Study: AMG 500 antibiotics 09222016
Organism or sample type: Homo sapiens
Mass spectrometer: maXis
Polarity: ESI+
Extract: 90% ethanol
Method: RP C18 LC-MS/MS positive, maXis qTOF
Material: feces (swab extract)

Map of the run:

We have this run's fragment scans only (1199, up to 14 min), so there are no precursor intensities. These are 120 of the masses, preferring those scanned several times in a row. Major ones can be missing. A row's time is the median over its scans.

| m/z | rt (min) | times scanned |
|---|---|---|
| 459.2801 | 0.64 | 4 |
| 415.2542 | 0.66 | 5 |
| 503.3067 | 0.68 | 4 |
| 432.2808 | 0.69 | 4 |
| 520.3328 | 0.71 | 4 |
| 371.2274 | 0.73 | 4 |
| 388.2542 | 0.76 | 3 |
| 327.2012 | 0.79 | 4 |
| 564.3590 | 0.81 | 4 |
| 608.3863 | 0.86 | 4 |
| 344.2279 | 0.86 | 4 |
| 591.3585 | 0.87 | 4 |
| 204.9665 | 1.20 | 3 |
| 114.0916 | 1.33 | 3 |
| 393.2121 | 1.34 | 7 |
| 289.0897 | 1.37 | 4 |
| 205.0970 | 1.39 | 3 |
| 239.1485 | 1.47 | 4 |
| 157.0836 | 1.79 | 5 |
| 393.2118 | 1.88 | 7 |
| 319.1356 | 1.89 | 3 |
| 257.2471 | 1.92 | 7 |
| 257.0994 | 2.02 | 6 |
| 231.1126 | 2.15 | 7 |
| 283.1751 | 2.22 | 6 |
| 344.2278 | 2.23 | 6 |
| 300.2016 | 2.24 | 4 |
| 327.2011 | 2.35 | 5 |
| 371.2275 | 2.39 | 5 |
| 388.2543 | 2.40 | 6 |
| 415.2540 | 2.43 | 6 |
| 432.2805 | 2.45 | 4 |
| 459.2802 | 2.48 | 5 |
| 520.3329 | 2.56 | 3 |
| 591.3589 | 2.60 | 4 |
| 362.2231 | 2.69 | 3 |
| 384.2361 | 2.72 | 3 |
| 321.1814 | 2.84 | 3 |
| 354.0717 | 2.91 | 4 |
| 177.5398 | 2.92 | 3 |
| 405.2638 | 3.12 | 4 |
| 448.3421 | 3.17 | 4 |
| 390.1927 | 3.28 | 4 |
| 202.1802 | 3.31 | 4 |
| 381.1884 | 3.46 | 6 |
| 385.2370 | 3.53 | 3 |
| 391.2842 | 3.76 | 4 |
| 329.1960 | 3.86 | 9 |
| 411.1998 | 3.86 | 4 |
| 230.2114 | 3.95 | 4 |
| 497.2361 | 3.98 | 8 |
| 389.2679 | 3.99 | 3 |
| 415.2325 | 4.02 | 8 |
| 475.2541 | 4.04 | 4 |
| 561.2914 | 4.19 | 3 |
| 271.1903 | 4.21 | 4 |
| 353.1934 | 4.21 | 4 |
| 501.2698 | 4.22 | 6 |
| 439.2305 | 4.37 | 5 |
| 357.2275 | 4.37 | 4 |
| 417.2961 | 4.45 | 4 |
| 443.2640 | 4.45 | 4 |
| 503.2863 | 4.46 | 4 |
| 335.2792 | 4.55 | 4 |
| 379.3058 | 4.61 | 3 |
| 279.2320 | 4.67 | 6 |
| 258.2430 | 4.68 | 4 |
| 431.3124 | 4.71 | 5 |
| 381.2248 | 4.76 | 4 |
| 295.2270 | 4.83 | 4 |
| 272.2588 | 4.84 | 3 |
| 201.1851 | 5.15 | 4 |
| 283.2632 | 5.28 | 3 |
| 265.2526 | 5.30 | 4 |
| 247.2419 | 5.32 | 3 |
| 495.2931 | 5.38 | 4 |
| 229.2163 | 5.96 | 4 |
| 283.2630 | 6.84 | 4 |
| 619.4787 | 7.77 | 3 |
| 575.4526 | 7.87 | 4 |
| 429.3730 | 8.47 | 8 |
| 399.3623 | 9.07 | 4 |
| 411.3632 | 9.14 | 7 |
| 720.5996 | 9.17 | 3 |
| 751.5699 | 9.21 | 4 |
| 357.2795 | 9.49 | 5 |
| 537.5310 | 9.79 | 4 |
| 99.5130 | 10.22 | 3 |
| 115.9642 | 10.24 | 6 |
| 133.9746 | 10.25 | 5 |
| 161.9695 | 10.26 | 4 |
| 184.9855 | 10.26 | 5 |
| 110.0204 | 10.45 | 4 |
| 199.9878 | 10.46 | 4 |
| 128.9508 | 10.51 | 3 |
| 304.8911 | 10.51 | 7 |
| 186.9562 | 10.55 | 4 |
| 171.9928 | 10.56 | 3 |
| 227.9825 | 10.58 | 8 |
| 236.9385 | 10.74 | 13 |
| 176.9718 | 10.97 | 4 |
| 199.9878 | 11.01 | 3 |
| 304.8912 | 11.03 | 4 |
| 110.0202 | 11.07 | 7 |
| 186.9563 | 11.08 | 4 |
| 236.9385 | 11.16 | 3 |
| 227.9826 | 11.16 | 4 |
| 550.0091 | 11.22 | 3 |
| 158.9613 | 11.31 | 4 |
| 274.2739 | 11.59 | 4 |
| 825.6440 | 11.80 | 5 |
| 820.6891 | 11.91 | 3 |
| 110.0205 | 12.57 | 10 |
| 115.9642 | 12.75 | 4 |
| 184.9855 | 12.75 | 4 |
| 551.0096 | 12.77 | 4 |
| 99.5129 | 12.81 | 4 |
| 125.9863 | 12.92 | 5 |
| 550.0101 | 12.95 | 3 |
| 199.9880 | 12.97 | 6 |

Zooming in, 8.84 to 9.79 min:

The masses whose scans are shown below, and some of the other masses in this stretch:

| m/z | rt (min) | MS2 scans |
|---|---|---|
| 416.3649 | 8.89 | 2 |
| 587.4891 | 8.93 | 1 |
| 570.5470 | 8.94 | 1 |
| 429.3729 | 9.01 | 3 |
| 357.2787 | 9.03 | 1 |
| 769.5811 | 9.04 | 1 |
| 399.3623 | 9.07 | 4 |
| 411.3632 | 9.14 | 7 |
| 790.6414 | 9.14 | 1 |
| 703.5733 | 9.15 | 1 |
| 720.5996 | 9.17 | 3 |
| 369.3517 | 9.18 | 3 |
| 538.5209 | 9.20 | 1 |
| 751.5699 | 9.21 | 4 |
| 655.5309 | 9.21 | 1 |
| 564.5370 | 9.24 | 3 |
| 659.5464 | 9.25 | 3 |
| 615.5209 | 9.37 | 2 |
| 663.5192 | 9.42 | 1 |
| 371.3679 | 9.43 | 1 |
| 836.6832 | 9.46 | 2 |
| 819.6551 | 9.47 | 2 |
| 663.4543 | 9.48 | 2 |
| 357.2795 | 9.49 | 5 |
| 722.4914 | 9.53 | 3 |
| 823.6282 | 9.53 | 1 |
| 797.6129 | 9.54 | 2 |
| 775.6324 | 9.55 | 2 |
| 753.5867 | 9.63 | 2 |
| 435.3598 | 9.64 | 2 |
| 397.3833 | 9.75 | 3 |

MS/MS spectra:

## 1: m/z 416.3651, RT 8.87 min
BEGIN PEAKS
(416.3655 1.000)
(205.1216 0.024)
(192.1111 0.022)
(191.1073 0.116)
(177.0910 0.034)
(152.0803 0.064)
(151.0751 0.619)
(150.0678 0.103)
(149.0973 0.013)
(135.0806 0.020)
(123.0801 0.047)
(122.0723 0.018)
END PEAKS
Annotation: Formula candidates: C24H51NO2P+ 0.13. Low-mass fragments fit 123.0801 C8H11O+.

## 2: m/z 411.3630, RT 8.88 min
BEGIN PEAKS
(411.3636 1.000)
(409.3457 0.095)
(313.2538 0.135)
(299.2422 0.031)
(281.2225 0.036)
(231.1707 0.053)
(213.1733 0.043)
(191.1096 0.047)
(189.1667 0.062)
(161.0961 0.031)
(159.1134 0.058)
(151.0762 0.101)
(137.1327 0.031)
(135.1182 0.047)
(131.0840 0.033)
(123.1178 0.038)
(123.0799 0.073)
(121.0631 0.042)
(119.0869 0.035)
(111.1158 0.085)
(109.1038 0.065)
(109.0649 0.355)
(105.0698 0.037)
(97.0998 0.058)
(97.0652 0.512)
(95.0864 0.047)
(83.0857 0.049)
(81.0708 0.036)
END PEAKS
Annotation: Tentative composition C29H47O+. A better scan would help confirm this. Estimated probability 0.78.
Structure candidates for C29H46O [M+H]+, most likely first:
Stigmasta-4,22-dien-3-one, CCC(C=CC(C)C1CCC2C3CCC4=CC(=O)CCC4(C)C3CCC12C)C(C)C: 0.15
CCC(C=CC(C)C1CCC2C3CC=C4CC(=O)CCC4(C)C3CCC12C)C(C)C: 0.05
other: 0.80

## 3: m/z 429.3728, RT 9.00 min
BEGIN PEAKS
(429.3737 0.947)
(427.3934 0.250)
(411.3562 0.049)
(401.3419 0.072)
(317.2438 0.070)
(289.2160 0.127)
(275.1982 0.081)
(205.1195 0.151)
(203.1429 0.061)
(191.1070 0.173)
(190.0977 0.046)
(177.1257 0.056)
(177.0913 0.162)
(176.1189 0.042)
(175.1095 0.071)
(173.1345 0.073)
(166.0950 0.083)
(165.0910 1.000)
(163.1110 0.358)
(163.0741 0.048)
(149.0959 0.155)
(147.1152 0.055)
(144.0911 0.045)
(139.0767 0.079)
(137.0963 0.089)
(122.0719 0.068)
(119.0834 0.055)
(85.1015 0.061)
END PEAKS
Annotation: The ion is C29H49O2+. Estimated probability 0.99.

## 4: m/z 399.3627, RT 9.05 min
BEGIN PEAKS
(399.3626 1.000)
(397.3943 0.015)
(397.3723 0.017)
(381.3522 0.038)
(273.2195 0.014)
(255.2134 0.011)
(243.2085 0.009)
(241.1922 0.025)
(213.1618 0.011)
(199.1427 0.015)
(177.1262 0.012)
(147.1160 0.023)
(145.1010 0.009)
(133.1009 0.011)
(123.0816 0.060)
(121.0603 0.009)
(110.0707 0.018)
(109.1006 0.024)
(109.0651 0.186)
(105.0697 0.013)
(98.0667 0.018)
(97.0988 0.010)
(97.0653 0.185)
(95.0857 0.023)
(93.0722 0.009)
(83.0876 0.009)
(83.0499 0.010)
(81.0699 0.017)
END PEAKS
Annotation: Tentatively campest-4-en-3-one, CC(C)C(C)CCC(C)C1CCC2C3CCC4=CC(=O)CCC4(C)C3CCC12C (C28H46O, [M+H]+). Estimated probability 0.67. Class: Steroids and steroid derivatives.
Structure candidates for C28H46O [M+H]+, most likely first:
campest-4-en-3-one, CC(C)C(C)CCC(C)C1CCC2C3CCC4=CC(=O)CCC4(C)C3CCC12C: 0.67
CCC(C)CCCC(C)C1CCC2C3CCC4=CC(=O)CCC4(C)C3CCC12C: 0.03
other: 0.30

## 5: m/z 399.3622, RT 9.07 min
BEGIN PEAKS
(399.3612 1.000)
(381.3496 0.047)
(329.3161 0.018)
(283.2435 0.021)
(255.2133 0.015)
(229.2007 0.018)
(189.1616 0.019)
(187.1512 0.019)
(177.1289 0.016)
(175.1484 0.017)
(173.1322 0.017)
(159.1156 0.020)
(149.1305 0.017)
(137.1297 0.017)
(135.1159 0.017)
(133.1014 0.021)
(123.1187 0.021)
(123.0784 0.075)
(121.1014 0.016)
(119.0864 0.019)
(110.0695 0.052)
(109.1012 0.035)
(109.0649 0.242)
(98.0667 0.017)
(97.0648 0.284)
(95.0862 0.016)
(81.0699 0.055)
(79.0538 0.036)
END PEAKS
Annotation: The ion is C28H47O+. A better scan would help confirm this. Estimated probability 0.95.
Structure candidates for C28H46O [M+H]+, most likely first:
CCC(C)CCCC(C)C1CCC2C3CCC4=CC(=O)CCC4(C)C3CCC12C: 0.15
campest-4-en-3-one, CC(C)C(C)CCC(C)C1CCC2C3CCC4=CC(=O)CCC4(C)C3CCC12C: 0.10
CC(C)CCCC(C)C1CCC2C3C(C)CC4=CC(=O)CCC4(C)C3CCC12C: 0.05
CCC(CCCC(C)C)C1CCC2C3CCC4=CC(=O)CCC4(C)C3CCC12C: 0.05
CCC(CCCC1CCC2C3CCC4=CC(=O)CCC4(C)C3CCC12C)C(C)C: 0.03
other: 0.62

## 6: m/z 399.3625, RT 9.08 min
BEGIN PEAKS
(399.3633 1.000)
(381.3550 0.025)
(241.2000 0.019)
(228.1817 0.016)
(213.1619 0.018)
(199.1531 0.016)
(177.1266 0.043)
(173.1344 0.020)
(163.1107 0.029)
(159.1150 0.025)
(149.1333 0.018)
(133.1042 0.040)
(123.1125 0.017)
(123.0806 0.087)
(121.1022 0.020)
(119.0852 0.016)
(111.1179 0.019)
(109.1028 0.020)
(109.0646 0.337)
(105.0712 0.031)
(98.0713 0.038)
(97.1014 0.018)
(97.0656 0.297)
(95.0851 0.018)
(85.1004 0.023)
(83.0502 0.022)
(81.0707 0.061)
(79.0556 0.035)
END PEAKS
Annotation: The ion is C28H47O+. Estimated probability 0.98. Class: Steroids and steroid derivatives. A better scan would help confirm this.
Structure candidates for C28H46O [M+H]+, most likely first:
CCC(C)CCCC(C)C1CCC2C3CCC4=CC(=O)CCC4(C)C3CCC12C: 0.17
campest-4-en-3-one, CC(C)C(C)CCC(C)C1CCC2C3CCC4=CC(=O)CCC4(C)C3CCC12C: 0.12
CCC(CCCC1CCC2C3CCC4=CC(=O)CCC4(C)C3CCC12C)C(C)C: 0.06
CCC(CCCC(C)C)C1CCC2C3CCC4=CC(=O)CCC4(C)C3CCC12C: 0.05
CC(C)CCCC(C)C1CCC2C3C(C)CC4=CC(=O)CCC4(C)C3CCC12C: 0.03
other: 0.57

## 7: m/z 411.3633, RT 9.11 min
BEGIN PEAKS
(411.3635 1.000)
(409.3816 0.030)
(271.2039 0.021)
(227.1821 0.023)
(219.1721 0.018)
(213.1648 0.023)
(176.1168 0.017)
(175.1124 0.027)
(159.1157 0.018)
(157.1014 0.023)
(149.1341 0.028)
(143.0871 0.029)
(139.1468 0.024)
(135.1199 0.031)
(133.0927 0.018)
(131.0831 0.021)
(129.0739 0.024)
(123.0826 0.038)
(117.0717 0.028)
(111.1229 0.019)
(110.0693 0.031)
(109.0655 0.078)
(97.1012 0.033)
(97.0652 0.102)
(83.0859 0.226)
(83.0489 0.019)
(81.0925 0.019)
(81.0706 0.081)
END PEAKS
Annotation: Tentative composition C29H47O+. A better scan would help confirm this. Estimated probability 0.84.
Structure candidates for C29H46O [M+H]+, most likely first:
4,4-Dimethylcholesta-8,14,24-trienol, CC(C)=CCCC(C)C1CC=C2C3=C(CCC21C)C1(C)CCC(O)C(C)(C)C1CC3: 0.15
CCC1C(O)CCC2(C)C3=C(CCC12)C1=CCC(C(C)CCC=C(C)C)C1(C)CC3: 0.06
Stigmasta-4,22-dien-3-one, CCC(C=CC(C)C1CCC2C3CCC4=CC(=O)CCC4(C)C3CCC12C)C(C)C: 0.06
other: 0.73

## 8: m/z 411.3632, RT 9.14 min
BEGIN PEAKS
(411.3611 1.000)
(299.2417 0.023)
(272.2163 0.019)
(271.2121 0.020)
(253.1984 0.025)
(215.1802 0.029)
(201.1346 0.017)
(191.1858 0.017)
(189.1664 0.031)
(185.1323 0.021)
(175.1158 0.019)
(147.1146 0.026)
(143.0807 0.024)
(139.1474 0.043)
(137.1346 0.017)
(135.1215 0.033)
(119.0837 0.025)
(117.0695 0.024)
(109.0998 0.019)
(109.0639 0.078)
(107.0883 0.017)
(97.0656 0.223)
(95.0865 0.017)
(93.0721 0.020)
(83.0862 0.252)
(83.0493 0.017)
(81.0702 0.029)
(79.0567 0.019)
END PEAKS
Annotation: Tentative composition C29H47O+. A better scan would help confirm this. Estimated probability 0.85.
Structure candidates for C29H46O [M+H]+, most likely first:
Stigmasta-4,22-dien-3-one, CCC(C=CC(C)C1CCC2C3CCC4=CC(=O)CCC4(C)C3CCC12C)C(C)C: 0.18
CC(C)=C(C)CCC(C)C1CCC2C3C(C)CC4=CC(=O)CCC4(C)C3CCC12C: 0.07
C=C(CCC(C)C1CCC2C3CCC4=CC(=O)CCC4(C)C3CCC12C)C(C)(C)C: 0.07
other: 0.68

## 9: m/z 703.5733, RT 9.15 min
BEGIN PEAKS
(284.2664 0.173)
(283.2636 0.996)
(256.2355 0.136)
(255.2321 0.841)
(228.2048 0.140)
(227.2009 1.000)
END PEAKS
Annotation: [M+H]+ of C40H78O9; probably CCCCCCCCCCCCCCCC(=O)OCCOCCOCCOCCOCCOCCOC(=O)CCCCCCCCCCC or a near isomer. Estimated probability 0.72.

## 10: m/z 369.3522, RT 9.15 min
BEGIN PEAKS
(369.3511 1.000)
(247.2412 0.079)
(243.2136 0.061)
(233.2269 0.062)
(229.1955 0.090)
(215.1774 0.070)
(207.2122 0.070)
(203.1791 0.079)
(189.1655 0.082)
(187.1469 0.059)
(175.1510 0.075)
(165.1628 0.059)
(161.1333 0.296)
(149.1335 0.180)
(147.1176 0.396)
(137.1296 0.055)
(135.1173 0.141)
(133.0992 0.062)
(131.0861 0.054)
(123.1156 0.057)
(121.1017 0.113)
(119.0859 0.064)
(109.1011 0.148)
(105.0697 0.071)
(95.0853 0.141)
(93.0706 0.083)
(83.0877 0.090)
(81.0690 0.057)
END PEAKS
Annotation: Likely formula C27H48O2 ([M+H-2H2O]+, ion C27H45+). Estimated probability 0.82. Class: Steroids and steroid derivatives.
Structure candidates for C27H48O2 [M+H-2H2O]+, most likely first:
5-beta-cholestan-3-beta,6-beta-diol, CC(C)CCCC(C)C1CCC2C3CC(O)C4CC(O)CCC4(C)C3CCC12C: 0.13
CC(C)CCCC(C)C1CCC2C3CCC4CC(O)CC(O)C4(C)C3CCC12C: 0.06
5beta-cholestane-3alpha,7alpha-diol, CC(C)CCCC(C)C1CCC2C3C(O)CC4CC(O)CCC4(C)C3CCC12C: 0.05
5alpha-Hydroxycholesterol, CC(C)CCCC(C)C1CCC2C3CCC4(O)CC(O)CCC4(C)C3CCC12C: 0.05
other: 0.71

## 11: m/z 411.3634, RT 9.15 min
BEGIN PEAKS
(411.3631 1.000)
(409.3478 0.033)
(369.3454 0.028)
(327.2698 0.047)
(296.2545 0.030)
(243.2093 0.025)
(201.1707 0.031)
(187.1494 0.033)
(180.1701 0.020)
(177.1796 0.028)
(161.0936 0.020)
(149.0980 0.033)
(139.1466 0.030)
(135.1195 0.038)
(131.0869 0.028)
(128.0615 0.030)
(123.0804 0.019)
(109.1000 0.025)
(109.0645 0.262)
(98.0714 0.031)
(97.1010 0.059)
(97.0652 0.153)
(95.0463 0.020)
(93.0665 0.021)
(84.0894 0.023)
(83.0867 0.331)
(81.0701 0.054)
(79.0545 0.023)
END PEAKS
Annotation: Tentative composition C29H47O+. A better scan would help confirm this. Estimated probability 0.85.
Structure candidates for C29H46O [M+H]+, most likely first:
Stigmasta-4,22-dien-3-one, CCC(C=CC(C)C1CCC2C3CCC4=CC(=O)CCC4(C)C3CCC12C)C(C)C: 0.16
CC(C)=C(C)CCC(C)C1CCC2C3C(C)CC4=CC(=O)CCC4(C)C3CCC12C: 0.06
C=C(CCC(C)C1CCC2C3CCC4=CC(=O)CCC4(C)C3CCC12C)C(C)(C)C: 0.06
other: 0.72

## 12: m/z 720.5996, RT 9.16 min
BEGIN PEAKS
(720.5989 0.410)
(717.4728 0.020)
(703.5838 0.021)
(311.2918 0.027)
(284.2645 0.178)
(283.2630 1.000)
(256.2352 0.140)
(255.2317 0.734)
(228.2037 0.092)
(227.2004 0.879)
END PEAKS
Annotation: Appears at about the same time as scan 9, and together they fit one molecule, C40H78O9, as [M+H]+ there and [M+NH4]+ here. [M+NH4]+ of C40H78O9; probably CCCCCCCCCCCCCCCC(=O)OCCOCCOCCOCCOCCOCCOC(=O)CCCCCCCCCCC or a near isomer. Estimated probability 0.77.

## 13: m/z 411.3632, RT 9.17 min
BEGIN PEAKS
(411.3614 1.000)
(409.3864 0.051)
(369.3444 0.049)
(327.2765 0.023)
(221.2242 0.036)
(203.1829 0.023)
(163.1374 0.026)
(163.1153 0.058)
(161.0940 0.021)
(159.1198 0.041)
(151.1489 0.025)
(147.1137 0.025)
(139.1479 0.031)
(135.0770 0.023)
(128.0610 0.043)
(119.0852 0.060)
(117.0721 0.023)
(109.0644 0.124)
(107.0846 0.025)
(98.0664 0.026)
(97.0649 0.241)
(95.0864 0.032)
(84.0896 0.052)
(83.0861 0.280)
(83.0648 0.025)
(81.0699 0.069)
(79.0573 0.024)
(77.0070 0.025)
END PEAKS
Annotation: Tentative composition C29H47O+. A better scan would help confirm this. Estimated probability 0.85.
Structure candidates for C29H46O [M+H]+, most likely first:
Stigmasta-4,22-dien-3-one, CCC(C=CC(C)C1CCC2C3CCC4=CC(=O)CCC4(C)C3CCC12C)C(C)C: 0.18
CC(C)=C(C)CCC(C)C1CCC2C3C(C)CC4=CC(=O)CCC4(C)C3CCC12C: 0.07
C=C(CCC(C)C1CCC2C3CCC4=CC(=O)CCC4(C)C3CCC12C)C(C)(C)C: 0.07
other: 0.68

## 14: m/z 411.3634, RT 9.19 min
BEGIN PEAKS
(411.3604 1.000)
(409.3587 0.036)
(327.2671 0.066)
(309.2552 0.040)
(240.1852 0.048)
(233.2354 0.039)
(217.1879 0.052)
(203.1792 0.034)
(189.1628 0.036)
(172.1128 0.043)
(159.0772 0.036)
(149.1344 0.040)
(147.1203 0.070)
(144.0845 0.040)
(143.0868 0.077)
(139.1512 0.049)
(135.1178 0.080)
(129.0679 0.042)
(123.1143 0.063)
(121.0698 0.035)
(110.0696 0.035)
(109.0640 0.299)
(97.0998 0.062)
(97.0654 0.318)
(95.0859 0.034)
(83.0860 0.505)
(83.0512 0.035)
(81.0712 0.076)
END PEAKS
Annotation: Tentative composition C29H47O+. A better scan would help confirm this. Estimated probability 0.85.
Structure candidates for C29H46O [M+H]+, most likely first:
Stigmasta-4,22-dien-3-one, CCC(C=CC(C)C1CCC2C3CCC4=CC(=O)CCC4(C)C3CCC12C)C(C)C: 0.18
CC(C)=C(C)CCC(C)C1CCC2C3C(C)CC4=CC(=O)CCC4(C)C3CCC12C: 0.07
C=C(CCC(C)C1CCC2C3CCC4=CC(=O)CCC4(C)C3CCC12C)C(C)(C)C: 0.07
other: 0.68

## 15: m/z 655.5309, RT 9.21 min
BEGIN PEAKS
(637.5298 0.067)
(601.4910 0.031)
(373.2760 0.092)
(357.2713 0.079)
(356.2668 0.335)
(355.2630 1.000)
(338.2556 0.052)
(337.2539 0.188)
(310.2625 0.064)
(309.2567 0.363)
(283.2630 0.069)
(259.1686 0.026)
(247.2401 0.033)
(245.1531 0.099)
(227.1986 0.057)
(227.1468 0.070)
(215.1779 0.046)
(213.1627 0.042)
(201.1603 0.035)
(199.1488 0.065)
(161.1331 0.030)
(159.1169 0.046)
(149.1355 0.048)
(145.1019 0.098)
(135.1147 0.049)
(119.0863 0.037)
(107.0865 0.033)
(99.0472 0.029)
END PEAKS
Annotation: Likely formula C42H70O5 ([M+H]+, ion C42H71O5+). Estimated probability 0.93. Class: Steroids and steroid derivatives.
Structure candidates for C42H70O5 [M+H]+, most likely first:
12-keto lithocholic acid-oleic acid, CCCCCCCCC=CCCCCCCCC(=O)OC1CCC2(C)C(CCC3C2CC(=O)C2(C)C(C(C)CCC(=O)O)CCC32)C1 (in silico): 0.19
other: 0.81

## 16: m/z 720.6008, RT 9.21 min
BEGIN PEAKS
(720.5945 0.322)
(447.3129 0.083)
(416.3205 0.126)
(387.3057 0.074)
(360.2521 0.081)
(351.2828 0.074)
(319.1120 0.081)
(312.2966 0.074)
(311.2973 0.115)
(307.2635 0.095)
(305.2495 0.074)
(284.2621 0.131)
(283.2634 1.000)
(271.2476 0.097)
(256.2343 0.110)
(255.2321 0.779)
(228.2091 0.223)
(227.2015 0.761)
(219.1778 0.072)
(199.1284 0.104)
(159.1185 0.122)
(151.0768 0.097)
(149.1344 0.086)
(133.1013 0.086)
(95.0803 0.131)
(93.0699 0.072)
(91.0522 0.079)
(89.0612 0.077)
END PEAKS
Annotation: Comes out with scan 9, and the two masses fit one molecule, C40H78O9, as [M+H]+ there and [M+NH4]+ here. Going by this scan only: Low-mass fragments fit 133.1013 C10H13+, 93.0699 C7H9+.

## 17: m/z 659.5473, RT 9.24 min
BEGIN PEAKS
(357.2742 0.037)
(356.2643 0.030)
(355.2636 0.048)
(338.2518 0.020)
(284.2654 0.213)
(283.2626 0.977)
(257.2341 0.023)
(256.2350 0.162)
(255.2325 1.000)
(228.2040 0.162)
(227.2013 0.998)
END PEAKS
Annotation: [M+H]+ of C38H74O8; probably CCCCCCCCCCCCCCCC(=O)OCCOCCOCCOCCOCCOC(=O)CCCCCCCCCCC or a near isomer. Estimated probability 0.72.

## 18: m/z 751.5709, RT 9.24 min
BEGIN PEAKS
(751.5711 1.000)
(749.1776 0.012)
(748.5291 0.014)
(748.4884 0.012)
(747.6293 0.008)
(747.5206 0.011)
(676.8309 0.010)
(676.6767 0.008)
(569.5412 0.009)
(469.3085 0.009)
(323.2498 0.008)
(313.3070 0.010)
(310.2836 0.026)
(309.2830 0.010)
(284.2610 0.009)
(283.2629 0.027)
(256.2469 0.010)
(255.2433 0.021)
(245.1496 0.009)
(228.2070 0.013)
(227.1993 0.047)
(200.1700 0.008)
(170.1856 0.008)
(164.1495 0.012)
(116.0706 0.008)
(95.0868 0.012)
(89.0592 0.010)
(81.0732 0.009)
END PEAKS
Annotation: Low-mass fragments fit 116.0706 C5H10NO2+, 89.0592 C4H9O2+.

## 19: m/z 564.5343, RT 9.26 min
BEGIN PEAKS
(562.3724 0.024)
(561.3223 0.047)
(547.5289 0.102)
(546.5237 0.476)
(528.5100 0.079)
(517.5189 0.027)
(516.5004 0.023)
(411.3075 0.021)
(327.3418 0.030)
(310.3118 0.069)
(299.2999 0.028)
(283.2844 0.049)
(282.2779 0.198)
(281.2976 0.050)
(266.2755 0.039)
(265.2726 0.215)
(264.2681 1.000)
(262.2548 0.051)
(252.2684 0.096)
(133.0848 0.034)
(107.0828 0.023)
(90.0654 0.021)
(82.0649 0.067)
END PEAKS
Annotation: Level 3: Cer 18:1;O2/18:1 | C36H69NO3 | [M+H]+. Double-bond positions are not determined.

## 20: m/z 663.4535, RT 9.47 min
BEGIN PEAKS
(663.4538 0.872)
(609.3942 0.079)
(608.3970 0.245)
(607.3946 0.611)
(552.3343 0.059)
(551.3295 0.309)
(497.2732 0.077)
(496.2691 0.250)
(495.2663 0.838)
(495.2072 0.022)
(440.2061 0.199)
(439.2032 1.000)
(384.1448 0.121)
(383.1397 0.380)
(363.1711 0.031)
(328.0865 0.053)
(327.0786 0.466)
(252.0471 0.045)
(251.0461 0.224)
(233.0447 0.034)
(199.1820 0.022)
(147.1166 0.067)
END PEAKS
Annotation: Level 2: Tris(2,4-di-tert-butylphenyl)phosphate | C42H63O4P | [M+H]+ | c1(C(C)(C)C)ccc(OP(=O)(Oc2ccc(C(C)(C)C)cc2C(C)(C)C)Oc2ccc(C(C)(C)C)cc2C(C)(C)C)c(C(C)(C)C)c1. (Organic acids and derivatives / Organic phosphoric acids and derivatives)

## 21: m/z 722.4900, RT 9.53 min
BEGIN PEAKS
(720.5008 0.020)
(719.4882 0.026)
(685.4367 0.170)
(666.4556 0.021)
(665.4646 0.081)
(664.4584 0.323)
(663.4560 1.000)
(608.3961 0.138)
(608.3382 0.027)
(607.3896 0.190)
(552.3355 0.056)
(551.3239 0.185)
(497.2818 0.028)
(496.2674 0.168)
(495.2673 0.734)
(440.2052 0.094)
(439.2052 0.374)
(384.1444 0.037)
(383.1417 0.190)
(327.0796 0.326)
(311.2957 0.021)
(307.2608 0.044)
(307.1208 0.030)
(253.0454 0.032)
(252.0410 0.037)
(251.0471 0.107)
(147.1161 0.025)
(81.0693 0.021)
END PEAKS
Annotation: Tentative composition C44H69NO5P+. Estimated probability 0.58.

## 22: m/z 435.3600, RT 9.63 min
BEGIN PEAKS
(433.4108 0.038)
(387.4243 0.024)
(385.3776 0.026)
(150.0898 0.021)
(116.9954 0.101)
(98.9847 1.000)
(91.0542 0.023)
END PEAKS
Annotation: Tentatively Tris(2-ethylhexyl)phosphate, CCCCC(CC)COP(=O)(OCC(CC)CCCC)OCC(CC)CCCC (C24H51O4P, [M+H]+). Estimated probability 0.52. Class: Organic phosphoric acids and derivatives. A better scan would help confirm this.
Structure candidates for C24H51O4P [M+H]+, most likely first:
Tris(2-ethylhexyl)phosphate, CCCCC(CC)COP(=O)(OCC(CC)CCCC)OCC(CC)CCCC: 0.52
trioctyl phosphate, CCCCCCCCOP(=O)(OCCCCCCCC)OCCCCCCCC: 0.12
tris(6-methylheptan-2-yl) phosphate, CC(C)CCCC(C)OP(=O)(OC(C)CCCC(C)C)OC(C)CCCC(C)C: 0.05
trioctan-4-yl phosphate, CCCCC(CCC)OP(=O)(OC(CCC)CCCC)OC(CCC)CCCC: 0.04
tris(5-methylheptyl) phosphate, CCC(C)CCCCOP(=O)(OCCCCC(C)CC)OCCCCC(C)CC: 0.04
other: 0.23

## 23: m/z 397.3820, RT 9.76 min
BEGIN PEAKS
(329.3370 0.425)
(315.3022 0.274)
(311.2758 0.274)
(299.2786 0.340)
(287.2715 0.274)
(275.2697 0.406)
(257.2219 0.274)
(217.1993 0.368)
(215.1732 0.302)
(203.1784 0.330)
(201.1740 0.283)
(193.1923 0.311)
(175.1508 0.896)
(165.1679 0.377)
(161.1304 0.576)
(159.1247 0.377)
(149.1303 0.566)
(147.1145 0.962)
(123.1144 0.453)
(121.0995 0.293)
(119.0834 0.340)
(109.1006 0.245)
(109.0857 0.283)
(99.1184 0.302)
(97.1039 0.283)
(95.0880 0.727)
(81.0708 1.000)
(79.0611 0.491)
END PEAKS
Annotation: Low-mass fragments fit 109.1006 C8H13+.

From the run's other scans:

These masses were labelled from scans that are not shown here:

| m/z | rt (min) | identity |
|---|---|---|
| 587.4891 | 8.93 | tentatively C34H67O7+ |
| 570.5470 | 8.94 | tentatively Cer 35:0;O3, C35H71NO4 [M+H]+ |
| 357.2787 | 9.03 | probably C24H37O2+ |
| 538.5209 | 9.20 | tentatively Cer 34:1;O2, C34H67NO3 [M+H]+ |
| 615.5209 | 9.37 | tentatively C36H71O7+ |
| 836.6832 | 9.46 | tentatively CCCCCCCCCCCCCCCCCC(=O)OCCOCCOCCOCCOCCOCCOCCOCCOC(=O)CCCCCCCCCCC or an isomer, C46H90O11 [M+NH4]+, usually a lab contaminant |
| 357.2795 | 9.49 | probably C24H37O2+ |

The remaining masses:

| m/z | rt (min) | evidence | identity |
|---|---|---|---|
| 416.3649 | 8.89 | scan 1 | unlabelled |
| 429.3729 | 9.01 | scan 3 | C29H49O2+ |
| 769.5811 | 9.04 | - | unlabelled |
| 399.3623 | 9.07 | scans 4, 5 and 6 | tentatively campest-4-en-3-one, C28H46O [M+H]+ |
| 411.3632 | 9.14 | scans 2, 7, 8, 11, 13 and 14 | tentatively C29H47O+ |
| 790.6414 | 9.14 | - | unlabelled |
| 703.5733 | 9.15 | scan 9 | likely CCCCCCCCCCCCCCCC(=O)OCCOCCOCCOCCOCCOCCOC(=O)CCCCCCCCCCC or an isomer, C40H78O9 [M+H]+, usually a lab contaminant |
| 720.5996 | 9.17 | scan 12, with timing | probably [M+NH4]+ of the molecule that gives 703.5733 (C40H78O9), usually a lab contaminant |
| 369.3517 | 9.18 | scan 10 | probably C27H48O2 [M+H-2H2O]+ |
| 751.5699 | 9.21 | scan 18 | unlabelled |
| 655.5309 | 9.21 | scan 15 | probably C42H70O5 [M+H]+ |
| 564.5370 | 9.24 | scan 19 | Cer 18:1;O2/18:1, C36H69NO3 [M+H]+ |
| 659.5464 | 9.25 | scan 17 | likely CCCCCCCCCCCCCCCC(=O)OCCOCCOCCOCCOCCOC(=O)CCCCCCCCCCC or an isomer, C38H74O8 [M+H]+, usually a lab contaminant |
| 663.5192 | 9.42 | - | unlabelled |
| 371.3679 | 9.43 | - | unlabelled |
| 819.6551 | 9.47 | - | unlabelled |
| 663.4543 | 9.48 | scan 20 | putatively Tris(2,4-di-tert-butylphenyl)phosphate, C42H63O4P [M+H]+, usually a lab contaminant |
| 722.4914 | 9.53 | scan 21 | tentatively C44H69NO5P+ |
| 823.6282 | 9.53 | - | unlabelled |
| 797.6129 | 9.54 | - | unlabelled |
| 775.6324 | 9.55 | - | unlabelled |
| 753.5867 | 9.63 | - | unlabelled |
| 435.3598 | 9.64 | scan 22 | tentatively Tris(2-ethylhexyl)phosphate, C24H51O4P [M+H]+, usually a lab contaminant |
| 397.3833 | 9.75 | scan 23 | unlabelled |

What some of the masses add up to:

- At 9.15 min, 2 masses probably come from one molecule, likely CCCCCCCCCCCCCCCC(=O)OCCOCCOCCOCCOCCOCCOC(=O)CCCCCCCCCCC or an isomer (C40H78O9), usually a lab contaminant: 703.5733 [M+H]+ and 720.5996 [M+NH4]+.